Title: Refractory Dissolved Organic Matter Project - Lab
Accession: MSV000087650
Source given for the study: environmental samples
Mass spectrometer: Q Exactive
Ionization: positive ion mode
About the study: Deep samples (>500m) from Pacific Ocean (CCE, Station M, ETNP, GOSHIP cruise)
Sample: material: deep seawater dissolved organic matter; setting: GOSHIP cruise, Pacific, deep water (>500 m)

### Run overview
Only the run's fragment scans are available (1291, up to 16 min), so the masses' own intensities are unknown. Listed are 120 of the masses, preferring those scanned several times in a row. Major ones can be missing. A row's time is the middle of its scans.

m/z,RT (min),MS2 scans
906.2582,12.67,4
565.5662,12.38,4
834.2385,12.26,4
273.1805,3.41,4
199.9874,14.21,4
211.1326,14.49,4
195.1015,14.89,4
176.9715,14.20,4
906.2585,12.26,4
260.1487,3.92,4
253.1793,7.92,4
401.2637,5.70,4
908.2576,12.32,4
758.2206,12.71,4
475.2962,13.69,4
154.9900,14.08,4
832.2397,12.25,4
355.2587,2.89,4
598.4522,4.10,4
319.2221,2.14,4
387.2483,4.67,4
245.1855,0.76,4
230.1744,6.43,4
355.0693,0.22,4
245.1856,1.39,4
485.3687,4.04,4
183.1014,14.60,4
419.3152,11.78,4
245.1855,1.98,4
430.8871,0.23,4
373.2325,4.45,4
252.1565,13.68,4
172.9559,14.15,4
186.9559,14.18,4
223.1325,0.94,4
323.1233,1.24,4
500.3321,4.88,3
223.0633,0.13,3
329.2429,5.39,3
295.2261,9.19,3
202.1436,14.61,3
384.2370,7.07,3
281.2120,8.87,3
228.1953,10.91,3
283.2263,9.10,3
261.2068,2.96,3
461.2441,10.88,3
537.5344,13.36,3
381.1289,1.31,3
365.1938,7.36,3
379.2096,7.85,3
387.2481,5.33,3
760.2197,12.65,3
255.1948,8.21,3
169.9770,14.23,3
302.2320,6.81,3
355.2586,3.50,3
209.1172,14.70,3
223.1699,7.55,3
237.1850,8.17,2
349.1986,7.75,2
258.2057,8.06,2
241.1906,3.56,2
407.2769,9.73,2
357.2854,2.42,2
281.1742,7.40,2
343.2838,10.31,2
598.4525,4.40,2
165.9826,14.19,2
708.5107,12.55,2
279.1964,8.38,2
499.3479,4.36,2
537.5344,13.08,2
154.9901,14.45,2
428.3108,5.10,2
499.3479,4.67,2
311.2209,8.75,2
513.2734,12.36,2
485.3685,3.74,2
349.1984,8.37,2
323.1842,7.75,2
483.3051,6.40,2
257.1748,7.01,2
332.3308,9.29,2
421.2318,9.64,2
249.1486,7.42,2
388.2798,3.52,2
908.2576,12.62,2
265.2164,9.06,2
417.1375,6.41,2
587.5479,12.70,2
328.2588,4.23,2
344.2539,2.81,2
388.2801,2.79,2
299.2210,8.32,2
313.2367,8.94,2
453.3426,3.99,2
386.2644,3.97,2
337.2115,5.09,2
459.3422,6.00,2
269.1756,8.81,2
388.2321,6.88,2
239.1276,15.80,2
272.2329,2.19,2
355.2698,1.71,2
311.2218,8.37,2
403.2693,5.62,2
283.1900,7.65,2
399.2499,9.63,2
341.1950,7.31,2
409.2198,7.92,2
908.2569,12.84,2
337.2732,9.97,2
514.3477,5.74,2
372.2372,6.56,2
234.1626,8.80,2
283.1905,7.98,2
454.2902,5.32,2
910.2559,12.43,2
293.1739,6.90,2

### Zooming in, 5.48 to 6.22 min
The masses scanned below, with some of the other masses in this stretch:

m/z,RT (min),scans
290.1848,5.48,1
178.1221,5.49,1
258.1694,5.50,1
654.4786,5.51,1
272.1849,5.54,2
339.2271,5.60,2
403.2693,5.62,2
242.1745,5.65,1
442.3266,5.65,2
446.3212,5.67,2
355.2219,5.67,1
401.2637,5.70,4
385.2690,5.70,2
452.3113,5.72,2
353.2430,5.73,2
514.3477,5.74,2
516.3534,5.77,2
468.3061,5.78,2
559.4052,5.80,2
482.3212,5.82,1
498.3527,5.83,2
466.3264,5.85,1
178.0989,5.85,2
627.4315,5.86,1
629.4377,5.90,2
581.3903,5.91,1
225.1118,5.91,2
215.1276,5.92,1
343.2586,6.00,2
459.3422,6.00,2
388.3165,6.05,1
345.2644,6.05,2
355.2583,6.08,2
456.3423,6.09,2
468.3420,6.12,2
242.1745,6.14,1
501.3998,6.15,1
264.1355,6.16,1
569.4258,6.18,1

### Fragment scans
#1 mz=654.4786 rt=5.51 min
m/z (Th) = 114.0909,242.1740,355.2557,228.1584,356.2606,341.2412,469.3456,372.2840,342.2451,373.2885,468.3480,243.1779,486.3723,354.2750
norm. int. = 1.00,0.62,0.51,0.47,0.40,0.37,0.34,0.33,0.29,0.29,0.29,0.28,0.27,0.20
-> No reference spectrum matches. No confident formula. By mass alone: 114.0909 C6H12NO+.

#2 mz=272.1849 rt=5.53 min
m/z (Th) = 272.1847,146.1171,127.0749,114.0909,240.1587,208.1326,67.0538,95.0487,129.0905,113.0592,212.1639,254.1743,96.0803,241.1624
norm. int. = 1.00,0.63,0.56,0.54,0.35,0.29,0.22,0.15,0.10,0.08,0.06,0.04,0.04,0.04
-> Likely formula C14H25NO4 ([M+H]+, ion C14H26NO4+).
Annotated peaks: m/z 272.1847 C14H26NO4+ precursor; m/z 254.1743 C14H24NO3+ loss of H2O; m/z 240.1587 C13H22NO3+ loss of CH4O; m/z 212.1639 C12H22NO2+ loss of C2H4O2; m/z 208.1326 C12H18NO2+; m/z 146.1171 C7H16NO2+ loss of C7H10O2; m/z 129.0905 C7H13O2+ loss of C7H13NO2; m/z 127.0749 C7H11O2+ loss of C7H15NO2; m/z 114.0909 C6H12NO+ loss of C8H14O3; m/z 113.0592 C6H9O2+ loss of C8H17NO2; m/z 96.0803 C6H10N+ loss of C8H16O4; m/z 95.0487 C6H7O+ loss of C8H19NO3; m/z 67.0538 C5H7+

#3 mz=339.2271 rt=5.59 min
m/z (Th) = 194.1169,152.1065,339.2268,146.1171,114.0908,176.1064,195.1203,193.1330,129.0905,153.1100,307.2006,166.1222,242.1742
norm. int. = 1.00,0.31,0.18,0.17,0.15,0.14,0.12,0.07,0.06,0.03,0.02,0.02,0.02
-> Composition C18H31N2O4+; not identified further.
Annotated peaks: m/z 339.2268 C18H31N2O4+ precursor; m/z 194.1169 C11H16NO2+ loss of C7H15NO2; m/z 193.1330 C11H17N2O+ loss of C7H14O3; m/z 176.1064 C11H14NO+ loss of C7H17NO3; m/z 152.1065 C9H14NO+ loss of C9H17NO3; m/z 146.1171 C7H16NO2+ loss of C11H15NO2; m/z 129.0905 C7H13O2+; m/z 114.0908 C6H12NO+

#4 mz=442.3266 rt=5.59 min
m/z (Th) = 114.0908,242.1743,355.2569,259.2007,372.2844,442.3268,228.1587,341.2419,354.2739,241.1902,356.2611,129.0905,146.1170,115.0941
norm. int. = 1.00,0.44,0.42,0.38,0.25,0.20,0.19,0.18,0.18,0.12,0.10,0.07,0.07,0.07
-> Likely formula C23H43N3O5 ([M+H]+, ion C23H44N3O5+).
Possible structures for C23H43N3O5 [M+H]+ (probability): CCCC(=O)NCCCCCC(=O)NCCCCCC(=O)NCCCCCC(=O)OC (in silico): 11%; other: 89%
Annotated peaks: m/z 442.3268 C23H44N3O5+ precursor; m/z 372.2844 C19H38N3O4+ loss of C4H6O; m/z 355.2569 C19H35N2O4+ loss of C4H9NO; m/z 354.2739 C19H36N3O3+ loss of C4H8O2; m/z 341.2419 C18H33N2O4+ loss of C5H11NO; m/z 259.2007 C13H27N2O3+ loss of C10H17NO2; m/z 242.1743 C13H24NO3+; m/z 241.1902 C13H25N2O2+; m/z 228.1587 C12H22NO3+; m/z 146.1170 C7H16NO2+; m/z 129.0905 C7H13O2+; m/z 114.0908 C6H12NO+

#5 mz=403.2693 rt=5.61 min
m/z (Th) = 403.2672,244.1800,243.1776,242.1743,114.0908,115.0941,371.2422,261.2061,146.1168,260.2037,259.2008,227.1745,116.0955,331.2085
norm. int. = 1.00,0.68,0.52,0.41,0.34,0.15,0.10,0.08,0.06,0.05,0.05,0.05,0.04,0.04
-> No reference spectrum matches. No confident formula. Mass differences fit CH4O to 371.2422. By mass alone: 146.1168 C7H16NO2+, 114.0908 C6H12NO+.

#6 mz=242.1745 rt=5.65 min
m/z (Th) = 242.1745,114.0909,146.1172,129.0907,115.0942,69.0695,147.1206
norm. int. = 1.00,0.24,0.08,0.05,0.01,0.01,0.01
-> Composition C13H24NO3+; not identified further.
Annotated peaks: m/z 242.1745 C13H24NO3+ precursor; m/z 146.1172 C7H16NO2+ loss of C6H8O; m/z 129.0907 C7H13O2+ loss of C6H11NO; m/z 114.0909 C6H12NO+ loss of C7H12O2; m/z 69.0695 C5H9+ loss of C8H15NO3

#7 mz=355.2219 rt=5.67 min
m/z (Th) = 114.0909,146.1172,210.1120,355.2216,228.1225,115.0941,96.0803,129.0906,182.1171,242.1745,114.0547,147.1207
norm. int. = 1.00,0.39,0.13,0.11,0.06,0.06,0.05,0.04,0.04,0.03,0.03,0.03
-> Likely formula C18H30N2O5 ([M+H]+, ion C18H31N2O5+).
Possible structures for C18H30N2O5 [M+H]+ (probability): COC(=O)CCCCCNC(=O)CCCCCN1C(=O)CC(C)C1=O (in silico): 11%; other: 89%
Annotated peaks: m/z 355.2216 C18H31N2O5+ precursor; m/z 228.1225 C11H18NO4+ loss of C7H13NO; m/z 210.1120 C11H16NO3+ loss of C7H15NO2; m/z 146.1172 C7H16NO2+; m/z 129.0906 C7H13O2+; m/z 114.0909 C6H12NO+; m/z 96.0803 C6H10N+

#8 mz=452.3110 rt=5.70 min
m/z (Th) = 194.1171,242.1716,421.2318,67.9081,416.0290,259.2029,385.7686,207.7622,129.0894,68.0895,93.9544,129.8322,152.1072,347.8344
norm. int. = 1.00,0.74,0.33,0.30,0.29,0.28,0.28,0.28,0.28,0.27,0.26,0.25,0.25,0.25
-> Composition C24H42N3O5+; not identified further. This scan alone may not settle the call. Much of the strong signal is not assigned to this ion.

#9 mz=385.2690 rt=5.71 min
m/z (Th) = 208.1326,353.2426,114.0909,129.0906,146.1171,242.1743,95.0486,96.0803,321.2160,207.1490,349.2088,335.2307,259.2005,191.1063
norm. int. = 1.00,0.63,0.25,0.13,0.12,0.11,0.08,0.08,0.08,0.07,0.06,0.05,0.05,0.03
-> Likely formula C20H36N2O5 ([M+H]+, ion C20H37N2O5+).
Annotated peaks: m/z 353.2426 C19H33N2O4+ loss of CH4O; m/z 335.2307 C19H31N2O3+; m/z 321.2160 C18H29N2O3+; m/z 259.2005 C13H27N2O3+ loss of C7H10O2; m/z 242.1743 C13H24NO3+ loss of C7H13NO2; m/z 208.1326 C12H18NO2+ loss of C8H19NO3; m/z 207.1490 C12H19N2O+ loss of C8H18O4; m/z 146.1171 C7H16NO2+; m/z 129.0906 C7H13O2+; m/z 114.0909 C6H12NO+; m/z 96.0803 C6H10N+; m/z 95.0486 C6H7O+

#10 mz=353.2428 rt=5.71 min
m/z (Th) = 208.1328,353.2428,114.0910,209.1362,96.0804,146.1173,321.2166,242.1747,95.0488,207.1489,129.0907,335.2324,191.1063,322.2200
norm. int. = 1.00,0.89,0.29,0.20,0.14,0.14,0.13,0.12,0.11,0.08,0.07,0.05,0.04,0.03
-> Composition C19H33N2O4+; not identified further.
Annotated peaks: m/z 353.2428 C19H33N2O4+ precursor; m/z 335.2324 C19H31N2O3+ loss of H2O; m/z 321.2166 C18H29N2O3+ loss of CH4O; m/z 242.1747 C13H24NO3+ loss of C6H9NO; m/z 208.1328 C12H18NO2+ loss of C7H15NO2; m/z 207.1489 C12H19N2O+ loss of C7H14O3; m/z 146.1173 C7H16NO2+; m/z 129.0907 C7H13O2+; m/z 114.0910 C6H12NO+; m/z 96.0804 C6H10N+; m/z 95.0488 C6H7O+

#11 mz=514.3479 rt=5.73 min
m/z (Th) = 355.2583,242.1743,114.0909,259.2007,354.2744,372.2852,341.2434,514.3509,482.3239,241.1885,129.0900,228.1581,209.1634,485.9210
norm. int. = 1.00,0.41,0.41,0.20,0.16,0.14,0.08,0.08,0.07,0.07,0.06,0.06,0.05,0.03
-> Likely COC(=O)CCCCCNC(=O)CCCCCNC(=O)CCCCCNC(=O)CCCCC(=O)OC (C26H47N3O7, [M+H]+).
Possible structures for C26H47N3O7 [M+H]+ (probability): COC(=O)CCCCCNC(=O)CCCCCNC(=O)CCCCCNC(=O)CCCCC(=O)OC: 73%; other: 27%
Annotated peaks: m/z 514.3509 C26H48N3O7+ precursor; m/z 372.2852 C19H38N3O4+ from *NCCCCCC(=O)NCCCCCC(=O)NCCCCCC(=O)OC; m/z 355.2583 C19H35N2O4+ from *CCCCCC(=O)NCCCCCC(=O)NCCCCCC(=O)OC; m/z 354.2744 C19H36N3O3+ loss of C7H12O4; m/z 341.2434 C18H33N2O4+ loss of C8H15NO3; m/z 259.2007 C13H27N2O3+ from *NCCCCCC(=O)NCCCCCC(=O)OC; m/z 242.1743 C13H24NO3+ from *CCCCCC(=O)NCCCCCC(=O)OC; m/z 228.1581 C12H22NO3+; m/z 209.1634 C12H21N2O+; m/z 129.0900 C7H13O2+ from *CCCCCC(=O)OC; m/z 114.0909 C6H12NO+

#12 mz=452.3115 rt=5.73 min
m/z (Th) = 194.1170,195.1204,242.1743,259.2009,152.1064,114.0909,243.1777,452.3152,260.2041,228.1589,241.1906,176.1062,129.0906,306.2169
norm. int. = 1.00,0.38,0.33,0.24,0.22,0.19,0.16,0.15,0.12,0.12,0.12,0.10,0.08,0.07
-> Likely formula C24H41N3O5 ([M+H]+, ion C24H42N3O5+).
Annotated peaks: m/z 452.3152 C24H42N3O5+ precursor; m/z 306.2169 C17H28N3O2+ loss of C7H14O3; m/z 259.2009 C13H27N2O3+ loss of C11H15NO2; m/z 242.1743 C13H24NO3+; m/z 241.1906 C13H25N2O2+; m/z 228.1589 C12H22NO3+; m/z 194.1170 C11H16NO2+; m/z 176.1062 C11H14NO+; m/z 152.1064 C9H14NO+; m/z 129.0906 C7H13O2+; m/z 114.0909 C6H12NO+

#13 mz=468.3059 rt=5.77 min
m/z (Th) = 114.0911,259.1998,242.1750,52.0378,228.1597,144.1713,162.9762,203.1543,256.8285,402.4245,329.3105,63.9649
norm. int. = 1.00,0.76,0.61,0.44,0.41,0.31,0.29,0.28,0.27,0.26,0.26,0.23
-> Likely formula C24H41N3O6 ([M+H]+, ion C24H42N3O6+). Class: Carboxylic acids and derivatives. This scan alone may not settle the call.
Possible structures for C24H41N3O6 [M+H]+ (probability): COC(=O)CCCCCNC(=O)CCCCCNC(=O)CCCCCN1C(=O)CC(C)C1=O (in silico): 12%; other: 88%
Annotated peaks: m/z 259.1998 C13H27N2O3+; m/z 242.1750 C13H24NO3+; m/z 203.1543 C13H19N2+; m/z 114.0911 C6H12NO+

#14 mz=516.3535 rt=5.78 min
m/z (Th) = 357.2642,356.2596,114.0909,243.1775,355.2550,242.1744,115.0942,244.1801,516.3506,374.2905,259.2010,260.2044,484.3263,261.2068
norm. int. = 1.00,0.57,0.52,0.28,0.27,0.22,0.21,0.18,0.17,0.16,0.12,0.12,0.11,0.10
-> Best ion formula, uncertain: C26H48N3O7+. What was isolated is the M+2 isotope of that ion.

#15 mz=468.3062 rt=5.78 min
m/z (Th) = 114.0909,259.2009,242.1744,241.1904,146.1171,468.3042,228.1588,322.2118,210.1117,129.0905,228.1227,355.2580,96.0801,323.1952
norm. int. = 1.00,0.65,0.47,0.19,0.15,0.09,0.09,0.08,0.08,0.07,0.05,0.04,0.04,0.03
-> Likely formula C24H41N3O6 ([M+H]+, ion C24H42N3O6+).
Possible structures for C24H41N3O6 [M+H]+ (probability): COC(=O)CCCCCNC(=O)CCCCCNC(=O)CCCCCN1C(=O)CC(C)C1=O (in silico): 14%; other: 86%
Annotated peaks: m/z 468.3042 C24H42N3O6+ precursor; m/z 355.2580 C19H35N2O4+ loss of C5H7NO2; m/z 322.2118 C17H28N3O3+ loss of C7H14O3; m/z 259.2009 C13H27N2O3+; m/z 242.1744 C13H24NO3+; m/z 241.1904 C13H25N2O2+; m/z 228.1588 C12H22NO3+; m/z 228.1227 C11H18NO4+; m/z 210.1117 C11H16NO3+; m/z 146.1171 C7H16NO2+; m/z 129.0905 C7H13O2+; m/z 114.0909 C6H12NO+

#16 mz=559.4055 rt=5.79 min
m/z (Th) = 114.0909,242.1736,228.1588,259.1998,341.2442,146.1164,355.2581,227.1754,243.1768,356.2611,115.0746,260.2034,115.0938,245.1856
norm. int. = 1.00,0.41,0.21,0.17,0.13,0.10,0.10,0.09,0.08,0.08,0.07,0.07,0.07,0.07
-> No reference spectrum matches. Candidate ion formulas, none certain: C28H55N4O7+, score 0.09. By mass alone: 114.0909 C6H12NO+.

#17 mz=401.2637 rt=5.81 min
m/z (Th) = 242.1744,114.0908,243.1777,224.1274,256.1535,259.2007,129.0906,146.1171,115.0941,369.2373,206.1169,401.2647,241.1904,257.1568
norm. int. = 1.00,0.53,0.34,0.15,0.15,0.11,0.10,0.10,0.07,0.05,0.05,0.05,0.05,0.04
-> Likely formula C20H36N2O6 ([M+H]+, ion C20H37N2O6+).
Possible structures for C20H36N2O6 [M+H]+ (probability): COC(=O)CCCCCNC(=O)CCCCCNC(=O)CCCCC(=O)OC (in silico): 14%; other: 86%
Annotated peaks: m/z 401.2647 C20H37N2O6+ precursor; m/z 369.2373 C19H33N2O5+ loss of CH4O; m/z 259.2007 C13H27N2O3+ loss of C7H10O3; m/z 256.1535 C13H22NO4+ loss of C7H15NO2; m/z 242.1744 C13H24NO3+ loss of C7H13NO3; m/z 241.1904 C13H25N2O2+ loss of C7H12O4; m/z 224.1274 C12H18NO3+ loss of C8H19NO3; m/z 206.1169 C12H16NO2+; m/z 146.1171 C7H16NO2+; m/z 129.0906 C7H13O2+; m/z 114.0908 C6H12NO+

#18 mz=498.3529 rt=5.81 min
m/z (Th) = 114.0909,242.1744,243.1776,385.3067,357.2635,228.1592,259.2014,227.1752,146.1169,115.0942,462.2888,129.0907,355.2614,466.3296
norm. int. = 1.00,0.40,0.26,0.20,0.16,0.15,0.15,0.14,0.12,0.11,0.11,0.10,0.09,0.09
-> Likely formula C26H47N3O6 ([M+H]+, ion C26H48N3O6+). Class: Fatty Acyls. This scan alone may not settle the call.
Annotated peaks: m/z 385.3067 C24H39N3O+•; m/z 357.2635 C20H37O5+ loss of C6H11N3O; m/z 355.2614 C24H35O2+; m/z 259.2014 C13H27N2O3+; m/z 242.1744 C13H24NO3+; m/z 228.1592 C12H22NO3+; m/z 227.1752 C12H23N2O2+; m/z 146.1169 C7H16NO2+; m/z 129.0907 C7H13O2+; m/z 114.0909 C6H12NO+

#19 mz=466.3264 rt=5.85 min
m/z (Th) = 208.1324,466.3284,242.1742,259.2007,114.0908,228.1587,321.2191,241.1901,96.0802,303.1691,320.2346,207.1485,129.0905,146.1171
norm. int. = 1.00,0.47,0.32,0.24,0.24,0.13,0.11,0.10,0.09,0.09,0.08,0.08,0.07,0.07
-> Best ion formula, uncertain: C25H44N3O5+.
Annotated peaks: m/z 466.3284 C25H44N3O5+ precursor; m/z 321.2191 C23H29O+; m/z 320.2346 C23H30N+; m/z 259.2007 C13H27N2O3+; m/z 242.1742 C13H24NO3+; m/z 241.1901 C13H25N2O2+; m/z 228.1587 C12H22NO3+; m/z 208.1324 C12H18NO2+; m/z 207.1485 C12H19N2O+; m/z 146.1171 C7H16NO2+; m/z 129.0905 C7H13O2+; m/z 114.0908 C6H12NO+; m/z 96.0802 C6H10N+

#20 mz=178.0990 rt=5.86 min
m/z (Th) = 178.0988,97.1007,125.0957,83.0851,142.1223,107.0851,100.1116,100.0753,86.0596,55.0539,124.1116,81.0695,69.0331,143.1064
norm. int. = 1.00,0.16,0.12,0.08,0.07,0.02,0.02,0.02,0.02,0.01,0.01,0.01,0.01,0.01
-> [M+H]+ of C8H16ClNO; best candidate, uncertain: 8-chlorooctanamide, NC(=O)CCCCCCCCl.
Possible structures for C8H16ClNO [M+H]+ (probability): 8-chlorooctanamide, NC(=O)CCCCCCCCl: 64%; other: 36%
Annotated peaks: m/z 178.0988 C8H17ClNO+ precursor; m/z 142.1223 C8H16NO+ loss of HCl; m/z 124.1116 C8H14N+; m/z 100.1116 C6H14N+ loss of C2H3ClO; m/z 100.0753 C5H10NO+ loss of C3H7Cl; m/z 97.1007 C7H13+ loss of CH4ClNO; m/z 86.0596 C4H8NO+ loss of C4H9Cl; m/z 83.0851 C6H11+ loss of C2H6ClNO; m/z 81.0695 C6H9+; m/z 69.0331 C4H5O+; m/z 55.0539 C4H7+ loss of C4H10ClNO

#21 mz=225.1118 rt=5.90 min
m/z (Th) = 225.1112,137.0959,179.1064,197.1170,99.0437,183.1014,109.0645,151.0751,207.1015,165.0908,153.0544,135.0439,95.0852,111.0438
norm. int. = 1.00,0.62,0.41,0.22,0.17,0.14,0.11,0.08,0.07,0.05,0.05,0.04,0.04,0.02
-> Likely formula C12H16O4 ([M+H]+, ion C12H17O4+).
Annotated peaks: m/z 225.1112 C12H17O4+ precursor; m/z 207.1015 C12H15O3+ loss of H2O; m/z 197.1170 C11H17O3+ loss of CO; m/z 183.1014 C10H15O3+ loss of C2H2O; m/z 179.1064 C11H15O2+ loss of CH2O2; m/z 165.0908 C10H13O2+ loss of C2H4O2; m/z 153.0544 C8H9O3+ loss of C4H8O; m/z 151.0751 C9H11O2+ loss of C3H6O2; m/z 137.0959 C9H13O+ loss of C3H4O3; m/z 135.0439 C8H7O2+ loss of C4H10O2; m/z 109.0645 C7H9O+ loss of C5H8O3; m/z 99.0437 C5H7O2+ loss of C7H10O2; m/z 95.0852 C7H11+ loss of C5H6O4

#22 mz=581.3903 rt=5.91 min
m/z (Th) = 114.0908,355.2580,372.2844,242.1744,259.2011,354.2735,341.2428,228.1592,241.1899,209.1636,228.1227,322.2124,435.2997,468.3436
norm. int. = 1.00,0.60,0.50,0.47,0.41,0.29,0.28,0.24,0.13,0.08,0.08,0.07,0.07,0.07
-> Likely formula C30H52N4O7 ([M+H]+, ion C30H53N4O7+).
Possible structures for C30H52N4O7 [M+H]+ (probability): COC(=O)CCCCCNC(=O)CCCCCNC(=O)CCCCCNC(=O)CCCCCN1C(=O)CC(C)C1=O (in silico): 14%; other: 86%
Annotated peaks: m/z 435.2997 C28H39N2O2+; m/z 372.2844 C19H38N3O4+; m/z 355.2580 C19H35N2O4+; m/z 354.2735 C19H36N3O3+; m/z 341.2428 C18H33N2O4+; m/z 259.2011 C13H27N2O3+; m/z 242.1744 C13H24NO3+; m/z 241.1899 C13H25N2O2+; m/z 228.1592 C12H22NO3+; m/z 228.1227 C11H18NO4+; m/z 209.1636 C12H21N2O+; m/z 114.0908 C6H12NO+

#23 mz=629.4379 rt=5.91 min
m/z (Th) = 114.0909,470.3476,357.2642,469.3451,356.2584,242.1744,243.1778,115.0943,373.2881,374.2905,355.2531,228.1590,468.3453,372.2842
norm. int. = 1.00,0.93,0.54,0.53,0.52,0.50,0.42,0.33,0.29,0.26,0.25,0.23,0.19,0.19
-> Likely formula C32H58N4O8 ([M+H]+, ion C32H59N4O8+). What was isolated is the M+2 isotope of that ion.

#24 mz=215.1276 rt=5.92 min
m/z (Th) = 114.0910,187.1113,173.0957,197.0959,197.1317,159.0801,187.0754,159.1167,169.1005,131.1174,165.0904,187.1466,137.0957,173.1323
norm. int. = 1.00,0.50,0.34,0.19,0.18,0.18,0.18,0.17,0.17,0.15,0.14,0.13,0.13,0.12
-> Composition C11H19O4+; not identified further. This scan alone may not settle the call.

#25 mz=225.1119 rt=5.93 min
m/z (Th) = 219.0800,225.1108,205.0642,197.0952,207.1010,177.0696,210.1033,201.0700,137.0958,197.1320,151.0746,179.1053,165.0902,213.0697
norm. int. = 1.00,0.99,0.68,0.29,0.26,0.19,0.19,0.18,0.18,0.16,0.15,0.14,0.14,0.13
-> Composition C12H17O4+; not identified further. This scan alone may not settle the call.

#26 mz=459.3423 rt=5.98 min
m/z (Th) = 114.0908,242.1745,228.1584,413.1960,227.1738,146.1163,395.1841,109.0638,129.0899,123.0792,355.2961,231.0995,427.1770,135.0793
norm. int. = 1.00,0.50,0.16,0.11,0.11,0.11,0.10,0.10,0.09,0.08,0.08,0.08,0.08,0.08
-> Likely formula C12H23NO3 ([2M+H]+, ion C24H47N2O6+). Another ion of the same compound would help confirm this.
Annotated peaks: m/z 242.1745 C13H24NO3+; m/z 228.1584 C12H22NO3+; m/z 227.1738 C12H23N2O2+; m/z 146.1163 C7H16NO2+; m/z 135.0793 C9H11O+; m/z 129.0899 C7H13O2+; m/z 123.0792 C8H11O+; m/z 114.0908 C6H12NO+; m/z 109.0638 C7H9O+

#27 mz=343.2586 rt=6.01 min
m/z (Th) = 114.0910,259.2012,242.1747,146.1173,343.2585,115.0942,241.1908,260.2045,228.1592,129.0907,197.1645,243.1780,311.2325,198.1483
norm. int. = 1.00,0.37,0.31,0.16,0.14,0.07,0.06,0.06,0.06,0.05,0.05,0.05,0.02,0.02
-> Likely formula C18H34N2O4 ([M+H]+, ion C18H35N2O4+).
Annotated peaks: m/z 343.2585 C18H35N2O4+ precursor; m/z 259.2012 C13H27N2O3+ loss of C5H8O; m/z 242.1747 C13H24NO3+ loss of C5H11NO; m/z 241.1908 C13H25N2O2+ loss of C5H10O2; m/z 228.1592 C12H22NO3+ loss of C6H13NO; m/z 197.1645 C11H21N2O+ loss of C7H14O3; m/z 146.1173 C7H16NO2+ loss of C11H19NO2; m/z 129.0907 C7H13O2+; m/z 114.0910 C6H12NO+

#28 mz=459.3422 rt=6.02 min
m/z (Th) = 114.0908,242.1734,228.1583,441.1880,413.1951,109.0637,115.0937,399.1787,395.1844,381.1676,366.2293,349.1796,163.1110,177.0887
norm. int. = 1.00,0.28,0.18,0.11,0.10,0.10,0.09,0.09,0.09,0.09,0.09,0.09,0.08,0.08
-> Best ion formula, uncertain: C24H47N2O6+. Another ion of the same compound would help confirm this.
Annotated peaks: m/z 242.1734 C13H24NO3+; m/z 228.1583 C12H22NO3+; m/z 163.1110 C11H15O+; m/z 114.0908 C6H12NO+; m/z 109.0637 C7H9O+

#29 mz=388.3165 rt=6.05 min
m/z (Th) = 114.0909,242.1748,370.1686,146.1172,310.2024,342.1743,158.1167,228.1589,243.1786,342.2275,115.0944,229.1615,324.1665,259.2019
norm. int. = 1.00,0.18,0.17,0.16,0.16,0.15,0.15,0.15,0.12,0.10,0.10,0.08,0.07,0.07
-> Best ion formula, uncertain: C20H42N3O4+.
Annotated peaks: m/z 242.1748 C13H24NO3+ loss of C7H18N2O; m/z 228.1589 C12H22NO3+ loss of C8H20N2O; m/z 158.1167 C8H16NO2+; m/z 146.1172 C7H16NO2+; m/z 114.0909 C6H12NO+

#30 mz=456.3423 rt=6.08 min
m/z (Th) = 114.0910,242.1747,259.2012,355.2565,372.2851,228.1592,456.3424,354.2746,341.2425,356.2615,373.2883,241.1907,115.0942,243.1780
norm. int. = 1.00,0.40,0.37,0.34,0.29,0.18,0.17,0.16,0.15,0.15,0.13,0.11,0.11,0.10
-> Likely formula C24H45N3O5 ([M+H]+, ion C24H46N3O5+). Class: Fatty Acyls.
Annotated peaks: m/z 456.3424 C24H46N3O5+ precursor; m/z 372.2851 C19H38N3O4+ loss of C5H8O; m/z 355.2565 C19H35N2O4+ loss of C5H11NO; m/z 354.2746 C19H36N3O3+ loss of C5H10O2; m/z 341.2425 C18H33N2O4+ loss of C6H13NO; m/z 259.2012 C13H27N2O3+ loss of C11H19NO2; m/z 242.1747 C13H24NO3+; m/z 241.1907 C13H25N2O2+; m/z 228.1592 C12H22NO3+; m/z 114.0910 C6H12NO+

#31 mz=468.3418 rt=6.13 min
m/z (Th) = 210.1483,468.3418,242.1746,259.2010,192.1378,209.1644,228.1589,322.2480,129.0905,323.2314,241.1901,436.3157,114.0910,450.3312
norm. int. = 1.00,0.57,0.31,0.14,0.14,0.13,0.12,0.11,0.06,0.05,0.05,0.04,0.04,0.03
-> Best ion formula, uncertain: C25H46N3O5+.
Annotated peaks: m/z 468.3418 C25H46N3O5+ precursor; m/z 436.3157 C24H42N3O4+ loss of CH4O; m/z 323.2314 C18H31N2O3+ loss of C7H15NO2; m/z 322.2480 C18H32N3O2+ loss of C7H14O3; m/z 259.2010 C13H27N2O3+; m/z 242.1746 C13H24NO3+; m/z 241.1901 C13H25N2O2+; m/z 228.1589 C12H22NO3+; m/z 210.1483 C12H20NO2+; m/z 209.1644 C12H21N2O+; m/z 192.1378 C12H18NO+; m/z 129.0905 C7H13O2+

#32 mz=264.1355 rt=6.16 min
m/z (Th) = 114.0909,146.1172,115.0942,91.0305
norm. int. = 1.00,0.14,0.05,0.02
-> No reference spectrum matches. Candidate ion formulas, none certain: C11H23NO4P+, score 0.19. By mass alone: 146.1172 C7H16NO2+, 114.0909 C6H12NO+.

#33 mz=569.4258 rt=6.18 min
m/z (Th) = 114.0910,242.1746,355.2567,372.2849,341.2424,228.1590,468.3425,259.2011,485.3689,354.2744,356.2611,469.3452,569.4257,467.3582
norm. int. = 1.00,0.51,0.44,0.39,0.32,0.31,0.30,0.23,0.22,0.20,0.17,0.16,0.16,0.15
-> Likely formula C30H56N4O6 ([M+H]+, ion C30H57N4O6+).
Possible structures for C30H56N4O6 [M+H]+ (probability): CCCCC(=O)NCCCCCC(=O)NCCCCCC(=O)NCCCCCC(=O)NCCCCCC(=O)OC (in silico): 14%; other: 86%
Annotated peaks: m/z 569.4257 C30H57N4O6+ precursor; m/z 485.3689 C25H49N4O5+ loss of C5H8O; m/z 467.3582 C25H47N4O4+ loss of C5H10O2; m/z 372.2849 C19H38N3O4+ loss of C11H19NO2; m/z 355.2567 C19H35N2O4+; m/z 354.2744 C19H36N3O3+; m/z 341.2424 C18H33N2O4+; m/z 259.2011 C13H27N2O3+; m/z 242.1746 C13H24NO3+; m/z 228.1590 C12H22NO3+; m/z 114.0910 C6H12NO+

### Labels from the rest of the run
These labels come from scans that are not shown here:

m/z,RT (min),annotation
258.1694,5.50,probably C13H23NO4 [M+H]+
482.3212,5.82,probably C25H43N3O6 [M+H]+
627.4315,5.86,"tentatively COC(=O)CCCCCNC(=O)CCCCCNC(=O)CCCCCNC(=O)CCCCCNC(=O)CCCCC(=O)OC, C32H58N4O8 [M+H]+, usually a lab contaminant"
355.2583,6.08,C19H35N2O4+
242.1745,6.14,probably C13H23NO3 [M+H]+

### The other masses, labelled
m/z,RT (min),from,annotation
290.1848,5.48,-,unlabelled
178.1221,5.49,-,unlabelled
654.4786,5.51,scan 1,unlabelled
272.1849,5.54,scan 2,probably C14H25NO4 [M+H]+
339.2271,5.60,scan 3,C18H31N2O4+
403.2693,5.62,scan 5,unlabelled
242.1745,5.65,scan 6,C13H24NO3+
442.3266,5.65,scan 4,probably C23H43N3O5 [M+H]+
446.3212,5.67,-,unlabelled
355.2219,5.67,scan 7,probably C18H30N2O5 [M+H]+
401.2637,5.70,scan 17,probably C20H36N2O6 [M+H]+
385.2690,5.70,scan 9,probably C20H36N2O5 [M+H]+
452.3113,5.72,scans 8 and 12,probably C24H41N3O5 [M+H]+
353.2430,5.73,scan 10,C19H33N2O4+
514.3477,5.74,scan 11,"likely COC(=O)CCCCCNC(=O)CCCCCNC(=O)CCCCCNC(=O)CCCCC(=O)OC, C26H47N3O7 [M+H]+, usually a lab contaminant"
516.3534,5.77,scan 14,perhaps an isotope peak of C26H48N3O7+
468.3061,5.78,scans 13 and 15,probably C24H41N3O6 [M+H]+
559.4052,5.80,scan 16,unlabelled
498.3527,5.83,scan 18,probably C26H47N3O6 [M+H]+
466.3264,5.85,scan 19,tentatively C25H44N3O5+
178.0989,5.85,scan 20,"tentatively 8-chlorooctanamide, C8H16ClNO [M+H]+"
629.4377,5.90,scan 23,perhaps an isotope peak of C32H59N4O8+
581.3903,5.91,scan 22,probably C30H52N4O7 [M+H]+
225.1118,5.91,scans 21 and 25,probably C12H16O4 [M+H]+
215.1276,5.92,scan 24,probably C11H19O4+
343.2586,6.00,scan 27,probably C18H34N2O4 [M+H]+
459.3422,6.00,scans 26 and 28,probably C12H23NO3 [2M+H]+
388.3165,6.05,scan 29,tentatively C20H42N3O4+
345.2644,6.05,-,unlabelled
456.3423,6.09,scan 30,probably C24H45N3O5 [M+H]+
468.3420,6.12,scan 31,tentatively C25H46N3O5+
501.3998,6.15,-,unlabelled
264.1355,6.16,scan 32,unlabelled
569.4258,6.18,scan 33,probably C30H56N4O6 [M+H]+